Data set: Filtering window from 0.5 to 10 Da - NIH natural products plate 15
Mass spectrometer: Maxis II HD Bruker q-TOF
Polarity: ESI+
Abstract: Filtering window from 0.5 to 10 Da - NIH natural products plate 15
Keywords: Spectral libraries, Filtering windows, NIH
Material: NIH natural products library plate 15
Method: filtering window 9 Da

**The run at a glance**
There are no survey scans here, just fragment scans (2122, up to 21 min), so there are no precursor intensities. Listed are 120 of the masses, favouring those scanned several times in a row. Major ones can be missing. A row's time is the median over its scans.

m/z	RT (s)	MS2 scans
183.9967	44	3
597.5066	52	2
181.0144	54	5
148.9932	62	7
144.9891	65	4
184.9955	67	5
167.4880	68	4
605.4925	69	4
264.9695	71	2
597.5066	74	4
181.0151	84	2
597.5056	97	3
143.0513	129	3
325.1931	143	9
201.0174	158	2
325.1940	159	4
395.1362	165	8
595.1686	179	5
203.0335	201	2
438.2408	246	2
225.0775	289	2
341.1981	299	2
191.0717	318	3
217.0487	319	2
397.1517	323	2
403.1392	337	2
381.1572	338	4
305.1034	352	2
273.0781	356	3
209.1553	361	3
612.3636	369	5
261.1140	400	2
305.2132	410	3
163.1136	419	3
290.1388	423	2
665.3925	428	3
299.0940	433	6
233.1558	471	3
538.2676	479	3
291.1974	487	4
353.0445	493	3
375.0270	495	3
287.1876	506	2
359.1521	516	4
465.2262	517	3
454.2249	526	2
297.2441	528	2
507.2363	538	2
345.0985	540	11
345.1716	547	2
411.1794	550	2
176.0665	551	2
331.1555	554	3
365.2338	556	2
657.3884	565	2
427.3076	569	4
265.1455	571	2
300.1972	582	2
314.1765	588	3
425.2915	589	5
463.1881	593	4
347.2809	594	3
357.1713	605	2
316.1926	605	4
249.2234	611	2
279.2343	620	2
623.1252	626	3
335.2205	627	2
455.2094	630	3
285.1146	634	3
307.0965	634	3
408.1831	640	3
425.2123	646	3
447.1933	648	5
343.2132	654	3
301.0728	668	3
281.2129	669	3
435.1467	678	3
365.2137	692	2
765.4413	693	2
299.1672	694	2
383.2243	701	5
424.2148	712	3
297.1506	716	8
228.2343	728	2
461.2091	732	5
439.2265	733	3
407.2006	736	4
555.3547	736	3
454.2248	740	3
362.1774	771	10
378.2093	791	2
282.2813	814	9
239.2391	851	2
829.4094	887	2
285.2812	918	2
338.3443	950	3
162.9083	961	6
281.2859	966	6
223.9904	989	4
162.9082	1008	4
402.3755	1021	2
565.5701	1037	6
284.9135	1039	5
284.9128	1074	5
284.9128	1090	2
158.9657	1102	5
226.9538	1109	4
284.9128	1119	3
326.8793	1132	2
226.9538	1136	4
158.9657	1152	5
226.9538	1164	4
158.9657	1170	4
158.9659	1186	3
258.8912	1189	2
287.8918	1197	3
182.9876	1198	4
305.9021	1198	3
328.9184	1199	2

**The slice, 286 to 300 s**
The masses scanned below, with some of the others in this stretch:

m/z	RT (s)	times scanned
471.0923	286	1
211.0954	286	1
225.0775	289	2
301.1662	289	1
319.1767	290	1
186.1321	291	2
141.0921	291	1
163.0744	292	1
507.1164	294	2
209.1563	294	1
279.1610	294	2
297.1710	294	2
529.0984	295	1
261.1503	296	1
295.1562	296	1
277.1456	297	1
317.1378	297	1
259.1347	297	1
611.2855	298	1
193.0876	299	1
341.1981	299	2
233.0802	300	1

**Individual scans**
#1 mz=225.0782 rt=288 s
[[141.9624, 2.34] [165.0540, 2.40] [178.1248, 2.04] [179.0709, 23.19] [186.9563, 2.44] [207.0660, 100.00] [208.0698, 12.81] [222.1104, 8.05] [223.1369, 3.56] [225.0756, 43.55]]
Likely formula C11H12O5 ([M+H]+, ion C11H13O5+). This scan alone may not settle the call.
Annotated peaks:
  225.0756 = C11H13O5+ precursor
  207.0660 = C11H11O4+ (loss of H2O)
  179.0709 = C10H11O3+ (loss of CH2O2)

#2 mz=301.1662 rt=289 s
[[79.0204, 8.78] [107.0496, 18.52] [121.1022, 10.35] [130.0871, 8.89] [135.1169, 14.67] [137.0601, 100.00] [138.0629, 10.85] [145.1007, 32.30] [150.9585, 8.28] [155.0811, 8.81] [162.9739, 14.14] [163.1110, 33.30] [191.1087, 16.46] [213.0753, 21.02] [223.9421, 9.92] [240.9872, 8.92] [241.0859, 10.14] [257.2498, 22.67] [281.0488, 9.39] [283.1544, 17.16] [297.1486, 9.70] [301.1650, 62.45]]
Ion formula probably C15H25O6+.
Annotated peaks:
  301.1650 = C15H25O6+ precursor
  283.1544 = C15H23O5+ (loss of H2O)
  213.0753 = C10H13O5+ (loss of C5H12O)
  145.1007 = C11H13+
  137.0601 = C8H9O2+
  135.1169 = C10H15+
  121.1022 = C9H13+
  107.0496 = C7H7O+
Ranked candidates for C15H24O6 [M+H]+:
  CCC1(C2(C(=O)OC)CCCC(O)(COC(C)=O)C2)CO1 0.08
  CC(=O)OCC12CCCCC1(O)CC(OC(C)=O)CC2O 0.06
  none of these 0.86

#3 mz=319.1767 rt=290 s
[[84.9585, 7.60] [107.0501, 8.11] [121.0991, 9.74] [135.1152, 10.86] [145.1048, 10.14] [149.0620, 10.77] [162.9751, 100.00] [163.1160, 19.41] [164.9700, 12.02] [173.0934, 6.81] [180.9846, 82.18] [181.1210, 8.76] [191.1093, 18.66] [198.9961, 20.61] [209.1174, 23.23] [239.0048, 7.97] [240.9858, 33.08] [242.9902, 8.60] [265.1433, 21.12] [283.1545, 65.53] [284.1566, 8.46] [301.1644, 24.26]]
Ion formula probably C15H27O7+. Some main peaks are unassigned, so the spectrum may be mixed.

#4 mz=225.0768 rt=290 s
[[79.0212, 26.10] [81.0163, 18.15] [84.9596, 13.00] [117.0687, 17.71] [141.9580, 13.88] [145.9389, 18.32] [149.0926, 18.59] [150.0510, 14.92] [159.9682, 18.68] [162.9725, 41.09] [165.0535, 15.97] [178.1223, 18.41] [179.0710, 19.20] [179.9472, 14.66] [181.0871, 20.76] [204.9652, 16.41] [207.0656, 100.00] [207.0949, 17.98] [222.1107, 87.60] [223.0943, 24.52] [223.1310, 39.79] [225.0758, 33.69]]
The ion is C11H13O5+. Some main peaks are unassigned, so the spectrum may be mixed.

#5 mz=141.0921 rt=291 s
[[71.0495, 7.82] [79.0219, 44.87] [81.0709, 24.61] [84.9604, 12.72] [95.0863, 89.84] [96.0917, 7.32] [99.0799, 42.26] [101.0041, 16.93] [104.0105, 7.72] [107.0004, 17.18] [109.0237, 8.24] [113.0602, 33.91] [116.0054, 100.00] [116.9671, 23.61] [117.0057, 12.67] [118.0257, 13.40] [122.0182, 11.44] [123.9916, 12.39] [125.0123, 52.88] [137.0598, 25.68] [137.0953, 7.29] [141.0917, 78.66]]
Ion formula probably C8H13O2+. This scan alone may not settle the call. Some main peaks are unassigned, so the spectrum may be mixed.

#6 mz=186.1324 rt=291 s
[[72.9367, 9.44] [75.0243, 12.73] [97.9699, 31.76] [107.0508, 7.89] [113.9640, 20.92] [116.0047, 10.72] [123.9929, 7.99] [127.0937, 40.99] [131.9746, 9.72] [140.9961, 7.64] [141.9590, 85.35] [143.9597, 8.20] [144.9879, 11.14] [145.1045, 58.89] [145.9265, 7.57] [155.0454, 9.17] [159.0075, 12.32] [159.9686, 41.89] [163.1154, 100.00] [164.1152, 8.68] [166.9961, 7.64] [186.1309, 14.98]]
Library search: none. No confident formula.

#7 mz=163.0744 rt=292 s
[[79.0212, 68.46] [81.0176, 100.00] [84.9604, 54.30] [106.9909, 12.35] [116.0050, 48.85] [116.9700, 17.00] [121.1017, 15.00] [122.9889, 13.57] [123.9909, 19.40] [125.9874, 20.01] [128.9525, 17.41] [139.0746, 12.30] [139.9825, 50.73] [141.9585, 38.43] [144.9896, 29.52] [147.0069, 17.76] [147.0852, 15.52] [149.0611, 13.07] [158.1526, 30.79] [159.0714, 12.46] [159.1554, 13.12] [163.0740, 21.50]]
Ion formula probably C8H12NaO2+. Another ion of the same compound would help confirm this. Some main peaks are unassigned, so the spectrum may be mixed.

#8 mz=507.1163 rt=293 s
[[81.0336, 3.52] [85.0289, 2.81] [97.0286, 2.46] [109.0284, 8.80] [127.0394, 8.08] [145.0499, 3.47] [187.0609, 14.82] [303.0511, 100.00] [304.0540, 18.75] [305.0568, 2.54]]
Neutral formula C23H22O13 ([M+H]+); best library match Quercetin-3-O-glucosyl-6''-acetate, SMILES CC(=O)OCC1OC(Oc2c(-c3ccc(O)c(O)c3)oc3cc(O)cc(O)c3c2=O)C(O)C(O)C1O. Isomers are not excluded.
Annotated peaks:
  303.0511 = C15H11O7+
  187.0609 = C8H11O5+
  145.0499 = C6H9O4+
  127.0394 = C6H7O3+
  109.0284 = C6H5O2+
  97.0286 = C5H5O2+
  85.0289 = C4H5O2+
  81.0336 = C5H5O+

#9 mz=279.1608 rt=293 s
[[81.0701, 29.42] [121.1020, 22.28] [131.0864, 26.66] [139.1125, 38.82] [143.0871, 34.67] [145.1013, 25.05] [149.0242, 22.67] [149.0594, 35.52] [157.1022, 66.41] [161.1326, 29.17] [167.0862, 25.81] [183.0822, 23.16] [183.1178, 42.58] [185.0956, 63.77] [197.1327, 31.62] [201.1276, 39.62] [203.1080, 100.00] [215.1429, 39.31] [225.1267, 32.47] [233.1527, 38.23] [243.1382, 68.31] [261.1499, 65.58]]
Likely formula C16H22O4 ([M+H]+, ion C16H23O4+).
Annotated peaks:
  261.1499 = C16H21O3+ (loss of H2O)
  243.1382 = C16H19O2+ (loss of 2 H2O)
  225.1267 = C16H17O+ (loss of 3 H2O)
  215.1429 = C15H19O+ (loss of CH2O2 + H2O)
  203.1080 = C13H15O2+ (loss of C3H8O2)
  201.1276 = C14H17O+ (loss of C2H6O3)
  197.1327 = C15H17+
  185.0956 = C13H13O+
  183.1178 = C14H15+
  167.0862 = C13H11+
  161.1326 = C12H17+
  157.1022 = C12H13+
  149.0594 = C9H9O2+
  149.0242 = C8H5O3+
  145.1013 = C11H13+
  139.1125 = C9H15O+
  131.0864 = C10H11+
  121.1020 = C9H13+
  81.0701 = C6H9+
Ranked candidates for C16H22O4 [M+H]+:
  7-oxobrefeldin A, CC1CCCC=CC2CC(=O)CC2C(O)C=CC(=O)O1 0.20
  none of these 0.80

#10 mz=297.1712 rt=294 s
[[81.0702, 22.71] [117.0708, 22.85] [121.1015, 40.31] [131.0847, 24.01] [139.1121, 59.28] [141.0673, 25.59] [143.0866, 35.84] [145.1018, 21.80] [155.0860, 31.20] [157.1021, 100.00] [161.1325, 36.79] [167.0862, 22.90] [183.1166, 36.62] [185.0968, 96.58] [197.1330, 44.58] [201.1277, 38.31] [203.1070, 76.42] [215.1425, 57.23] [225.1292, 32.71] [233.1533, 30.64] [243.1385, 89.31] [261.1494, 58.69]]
Likely formula C16H24O5 ([M+H]+, ion C16H25O5+).
Annotated peaks:
  261.1494 = C16H21O3+ (loss of 2 H2O)
  243.1385 = C16H19O2+ (loss of 3 H2O)
  233.1533 = C15H21O2+ (loss of CH2O2 + H2O)
  215.1425 = C15H19O+
  203.1070 = C13H15O2+
  201.1277 = C14H17O+
  197.1330 = C15H17+
  185.0968 = C13H13O+
  183.1166 = C14H15+
  167.0862 = C13H11+
  161.1325 = C12H17+
  157.1021 = C12H13+
  155.0860 = C12H11+
  145.1018 = C11H13+
  143.0866 = C11H11+
  139.1121 = C9H15O+
  121.1015 = C9H13+
  117.0708 = C9H9+
  81.0702 = C6H9+
Ranked candidates for C16H24O5 [M+H]+:
  CC(=O)CCCC=CC1CC(O)CC1C(O)C=CC(=O)O 0.17
  CC(=O)CCCCC(O)C1CCC2=C(O1)C(O)CCC2=O 0.06
  none of these 0.77

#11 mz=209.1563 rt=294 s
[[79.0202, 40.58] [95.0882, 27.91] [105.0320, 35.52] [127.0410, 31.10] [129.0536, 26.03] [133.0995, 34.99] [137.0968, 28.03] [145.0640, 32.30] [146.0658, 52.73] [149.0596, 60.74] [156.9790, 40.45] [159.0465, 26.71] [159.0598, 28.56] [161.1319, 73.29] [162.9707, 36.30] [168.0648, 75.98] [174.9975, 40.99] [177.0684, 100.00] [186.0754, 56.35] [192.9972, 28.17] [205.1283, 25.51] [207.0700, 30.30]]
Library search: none. No confident formula. Low-mass fragments fit 137.0968 C9H13O+.

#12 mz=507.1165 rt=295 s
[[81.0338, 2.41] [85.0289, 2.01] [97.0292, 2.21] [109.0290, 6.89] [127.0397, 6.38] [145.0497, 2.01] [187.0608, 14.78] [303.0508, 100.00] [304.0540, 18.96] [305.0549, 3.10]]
Neutral formula C23H22O13 ([M+H]+); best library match Quercetin-3-O-glucosyl-6''-acetate, SMILES CC(=O)OCC1OC(Oc2c(-c3ccc(O)c(O)c3)oc3cc(O)cc(O)c3c2=O)C(O)C(O)C1O. A positional isomer or stereoisomer could give the same spectrum.
Annotated peaks:
  303.0508 = C15H11O7+
  187.0608 = C8H11O5+
  145.0497 = C6H9O4+
  127.0397 = C6H7O3+
  109.0290 = C6H5O2+
  97.0292 = C5H5O2+
  85.0289 = C4H5O2+
  81.0338 = C5H5O+

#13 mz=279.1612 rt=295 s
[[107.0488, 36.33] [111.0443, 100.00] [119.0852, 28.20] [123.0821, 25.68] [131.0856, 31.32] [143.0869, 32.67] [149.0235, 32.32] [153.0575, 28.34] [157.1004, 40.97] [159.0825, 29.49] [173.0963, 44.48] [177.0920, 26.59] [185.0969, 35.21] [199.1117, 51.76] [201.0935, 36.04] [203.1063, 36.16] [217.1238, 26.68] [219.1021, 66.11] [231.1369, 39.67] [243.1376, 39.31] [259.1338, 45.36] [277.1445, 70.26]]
Elutes with scan 10, and the two masses fit one molecule, C16H24O5, as [M+H]+ there and [M+H-H2O]+ here. That would make the ion C16H23O4+.
Annotated peaks:
  243.1376 = C16H19O2+ (loss of 2 H2O)
  219.1021 = C13H15O3+ (loss of C3H8O)
  217.1238 = C14H17O2+ (loss of C2H6O2)
  203.1063 = C13H15O2+ (loss of C3H8O2)
  199.1117 = C14H15O+
  185.0969 = C13H13O+
  177.0920 = C11H13O2+
  173.0963 = C12H13O+
  149.0235 = C8H5O3+
  131.0856 = C10H11+
  119.0852 = C9H11+
  111.0443 = C6H7O2+
  107.0488 = C7H7O+

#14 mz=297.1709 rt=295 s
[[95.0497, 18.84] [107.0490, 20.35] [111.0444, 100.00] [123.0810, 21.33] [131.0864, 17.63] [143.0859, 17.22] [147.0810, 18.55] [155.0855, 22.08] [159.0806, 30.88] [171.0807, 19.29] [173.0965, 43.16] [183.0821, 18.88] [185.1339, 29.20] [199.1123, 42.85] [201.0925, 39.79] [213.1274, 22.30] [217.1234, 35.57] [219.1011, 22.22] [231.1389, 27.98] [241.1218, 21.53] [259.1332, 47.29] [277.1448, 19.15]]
Likely formula C16H24O5 ([M+H]+, ion C16H25O5+). This scan alone may not settle the call.
Annotated peaks:
  231.1389 = C15H19O2+
  219.1011 = C13H15O3+
  217.1234 = C14H17O2+
  213.1274 = C15H17O+
  199.1123 = C14H15O+
  159.0806 = C11H11O+
  155.0855 = C12H11+
  147.0810 = C10H11O+
  143.0859 = C11H11+
  131.0864 = C10H11+
  123.0810 = C8H11O+
  111.0444 = C6H7O2+
  107.0490 = C7H7O+
  95.0497 = C6H7O+
Ranked candidates for C16H24O5 [M+H]+:
  CC(=O)CCCC=CC1CC(O)CC1C(O)C=CC(=O)O 0.15
  CC(=O)CCCCC(O)C1CCC2=C(O1)C(O)CCC2=O 0.05
  none of these 0.80

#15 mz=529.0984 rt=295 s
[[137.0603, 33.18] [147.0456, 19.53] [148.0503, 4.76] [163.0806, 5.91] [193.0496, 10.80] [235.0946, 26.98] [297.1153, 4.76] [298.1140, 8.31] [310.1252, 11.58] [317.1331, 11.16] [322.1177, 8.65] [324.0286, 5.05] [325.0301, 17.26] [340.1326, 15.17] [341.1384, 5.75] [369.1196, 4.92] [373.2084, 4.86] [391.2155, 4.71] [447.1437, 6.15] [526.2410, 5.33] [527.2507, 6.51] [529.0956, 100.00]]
Elutes with scan 8, and together they fit one molecule, C23H22O13, as [M+H]+ there and [M+Na]+ here. The ion is then C23H22NaO13+.

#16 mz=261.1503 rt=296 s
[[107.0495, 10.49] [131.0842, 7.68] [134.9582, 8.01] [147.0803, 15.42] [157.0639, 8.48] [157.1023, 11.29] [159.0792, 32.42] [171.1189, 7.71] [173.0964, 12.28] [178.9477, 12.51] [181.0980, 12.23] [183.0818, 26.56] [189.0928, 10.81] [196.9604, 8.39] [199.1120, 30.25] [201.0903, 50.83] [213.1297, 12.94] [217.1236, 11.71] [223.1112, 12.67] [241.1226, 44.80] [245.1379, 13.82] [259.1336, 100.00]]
Appears at about the same time as scan 9, and the two masses fit one molecule, C16H22O4, as [M+H]+ there and [M+H-H2O]+ here. The ion is then C16H21O3+.

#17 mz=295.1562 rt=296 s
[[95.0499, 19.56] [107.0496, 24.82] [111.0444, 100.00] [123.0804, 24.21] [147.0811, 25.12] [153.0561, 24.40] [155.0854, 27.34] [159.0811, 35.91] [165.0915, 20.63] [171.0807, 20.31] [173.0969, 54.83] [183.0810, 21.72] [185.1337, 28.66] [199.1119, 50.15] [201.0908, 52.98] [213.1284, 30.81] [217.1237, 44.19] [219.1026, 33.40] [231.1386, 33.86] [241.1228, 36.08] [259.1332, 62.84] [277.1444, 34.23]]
Tentatively CC(=O)CCCC=CC1CC(=O)CC1C(O)C=CC(=O)O (C16H22O5, [M+H]+).
Annotated peaks:
  277.1444 = C16H21O4+ (loss of H2O)
  259.1332 = C16H19O3+ (loss of 2 H2O)
  241.1228 = C16H17O2+ (loss of 3 H2O)
  231.1386 = C15H19O2+ (loss of CH2O2 + H2O)
  219.1026 = C13H15O3+ (loss of C3H8O2)
  217.1237 = C14H17O2+ (loss of C2H6O3)
  213.1284 = C15H17O+
  201.0908 = C13H13O2+
  199.1119 = C14H15O+
  185.1337 = C14H17+
  183.0810 = C13H11O+
  173.0969 = C12H13O+
  165.0915 = C10H13O2+
  159.0811 = C11H11O+
  155.0854 = C12H11+
  147.0811 = C10H11O+
  123.0804 = C8H11O+
  111.0444 = C6H7O2+
  107.0496 = C7H7O+
  95.0499 = C6H7O+
Ranked candidates for C16H22O5 [M+H]+:
  CC(=O)CCCC=CC1CC(=O)CC1C(O)C=CC(=O)O 0.54
  none of these 0.46

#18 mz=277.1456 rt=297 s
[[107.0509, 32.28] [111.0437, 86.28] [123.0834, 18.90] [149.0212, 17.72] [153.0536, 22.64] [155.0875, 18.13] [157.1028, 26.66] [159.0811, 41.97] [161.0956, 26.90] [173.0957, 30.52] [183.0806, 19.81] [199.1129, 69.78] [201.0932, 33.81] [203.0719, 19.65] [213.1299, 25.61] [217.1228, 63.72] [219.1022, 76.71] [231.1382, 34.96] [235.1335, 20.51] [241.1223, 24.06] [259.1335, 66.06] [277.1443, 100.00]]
Elutes with scan 17, and the two masses fit one molecule, C16H22O5, as [M+H]+ there and [M+H-H2O]+ here. So this ion is probably C16H21O4+.
Annotated peaks:
  277.1443 = C16H21O4+ precursor
  259.1335 = C16H19O3+ (loss of H2O)
  241.1223 = C16H17O2+ (loss of 2 H2O)
  235.1335 = C14H19O3+ (loss of C2H2O)
  231.1382 = C15H19O2+ (loss of CH2O2)
  219.1022 = C13H15O3+ (loss of C3H6O)
  217.1228 = C14H17O2+ (loss of C2H4O2)
  199.1129 = C14H15O+ (loss of C2H6O3)
  183.0806 = C13H11O+
  173.0957 = C12H13O+
  161.0956 = C11H13O+
  159.0811 = C11H11O+
  111.0437 = C6H7O2+

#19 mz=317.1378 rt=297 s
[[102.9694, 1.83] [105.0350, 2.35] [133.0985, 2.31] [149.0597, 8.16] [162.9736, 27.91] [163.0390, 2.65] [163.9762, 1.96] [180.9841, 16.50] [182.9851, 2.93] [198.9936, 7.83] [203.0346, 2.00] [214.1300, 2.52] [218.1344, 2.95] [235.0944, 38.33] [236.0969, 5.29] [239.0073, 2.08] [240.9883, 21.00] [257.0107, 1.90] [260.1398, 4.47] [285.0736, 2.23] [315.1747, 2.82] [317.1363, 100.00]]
Comes out with scan 17, and together they fit one molecule, C16H22O5, as [M+H]+ there and [M+Na]+ here. So this ion is probably C16H22NaO5+.

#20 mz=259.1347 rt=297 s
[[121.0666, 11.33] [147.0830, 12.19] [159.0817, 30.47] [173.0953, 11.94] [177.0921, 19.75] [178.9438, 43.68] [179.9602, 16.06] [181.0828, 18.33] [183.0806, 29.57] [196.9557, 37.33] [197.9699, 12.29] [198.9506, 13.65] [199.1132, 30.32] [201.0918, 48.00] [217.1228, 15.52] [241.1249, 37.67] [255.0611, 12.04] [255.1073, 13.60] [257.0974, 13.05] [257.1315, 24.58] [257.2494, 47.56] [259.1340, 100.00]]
Ion formula probably C16H19O3+.

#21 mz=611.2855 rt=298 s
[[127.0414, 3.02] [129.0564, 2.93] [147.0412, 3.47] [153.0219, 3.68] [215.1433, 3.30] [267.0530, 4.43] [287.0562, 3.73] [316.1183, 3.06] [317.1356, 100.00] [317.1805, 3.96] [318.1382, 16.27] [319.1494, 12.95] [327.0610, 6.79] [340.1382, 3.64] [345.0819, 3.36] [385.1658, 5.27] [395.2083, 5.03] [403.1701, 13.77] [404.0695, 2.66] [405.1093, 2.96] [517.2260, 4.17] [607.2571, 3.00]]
Elutes with scan 17, and the two masses fit one molecule, C16H22O5, as [M+H]+ there and [2M+Na]+ here. Likely CC(=O)CCCC=CC1CC(=O)CC1C(O)C=CC(=O)O or a close isomer (C16H22O5, [2M+Na]+). Another ion of the same compound would help confirm this.
Annotated peaks:
  395.2083 = C21H31O7+
  385.1658 = C22H25O6+
  319.1494 = C25H19+
  317.1356 = C16H22NaO5+

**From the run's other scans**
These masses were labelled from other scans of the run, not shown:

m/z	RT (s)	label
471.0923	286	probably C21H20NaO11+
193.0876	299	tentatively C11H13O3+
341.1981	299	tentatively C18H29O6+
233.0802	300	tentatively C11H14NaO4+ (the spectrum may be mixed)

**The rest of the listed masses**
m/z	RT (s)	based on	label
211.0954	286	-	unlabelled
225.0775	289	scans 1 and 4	probably C11H12O5 [M+H]+
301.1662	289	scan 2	tentatively C15H25O6+
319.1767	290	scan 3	tentatively C15H27O7+ (the spectrum may be mixed)
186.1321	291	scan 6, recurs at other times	unlabelled (perhaps background, or a peak's tail)
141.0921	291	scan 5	tentatively C8H13O2+ (the spectrum may be mixed)
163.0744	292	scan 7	tentatively C8H12NaO2+ (the spectrum may be mixed)
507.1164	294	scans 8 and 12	putatively Quercetin-3-O-glucosyl-6''-acetate or an isomer, C23H22O13 [M+H]+
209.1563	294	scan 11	unlabelled
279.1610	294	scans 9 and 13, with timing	probably [M+H-H2O]+ of the molecule that gives 297.1710 (C16H24O5)
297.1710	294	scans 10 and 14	probably C16H24O5 [M+H]+
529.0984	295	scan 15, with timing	probably [M+Na]+ of the molecule that gives 507.1164 (putatively Quercetin-3-O-glucosyl-6''-acetate or an isomer)
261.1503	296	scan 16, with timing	probably [M+H-2H2O]+ of the molecule that gives 297.1710 (C16H24O5)
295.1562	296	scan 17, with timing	probably [M+H]+ of the molecule that gives 611.2855 (likely CC(=O)CCCC=CC1CC(=O)CC1C(O)C=CC(=O)O or an isomer)
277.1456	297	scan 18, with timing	probably [M+H-H2O]+ of the molecule that gives 611.2855 (likely CC(=O)CCCC=CC1CC(=O)CC1C(O)C=CC(=O)O or an isomer)
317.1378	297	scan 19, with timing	probably [M+Na]+ of the molecule that gives 611.2855 (likely CC(=O)CCCC=CC1CC(=O)CC1C(O)C=CC(=O)O or an isomer)
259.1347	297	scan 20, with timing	probably [M+H-2H2O]+ of the molecule that gives 611.2855 (likely CC(=O)CCCC=CC1CC(=O)CC1C(O)C=CC(=O)O or an isomer)
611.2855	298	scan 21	likely CC(=O)CCCC=CC1CC(=O)CC1C(O)C=CC(=O)O or an isomer, C16H22O5 [2M+Na]+

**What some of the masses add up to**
- At 294 s, 2 masses probably come from one molecule, putatively Quercetin-3-O-glucosyl-6''-acetate or an isomer (C23H22O13): 507.1164 [M+H]+ and 529.0984 [M+Na]+.
- At 294 s, 3 masses probably come from one molecule, C16H24O5: 297.1710 [M+H]+, 279.1610 [M+H-H2O]+ and 261.1503 [M+H-2H2O]+.
- At 298 s, 5 masses probably come from one molecule, likely CC(=O)CCCC=CC1CC(=O)CC1C(O)C=CC(=O)O or an isomer (C16H22O5): 611.2855 [2M+Na]+, 295.1562 [M+H]+, 317.1378 [M+Na]+, 277.1456 [M+H-H2O]+ and 259.1347 [M+H-2H2O]+.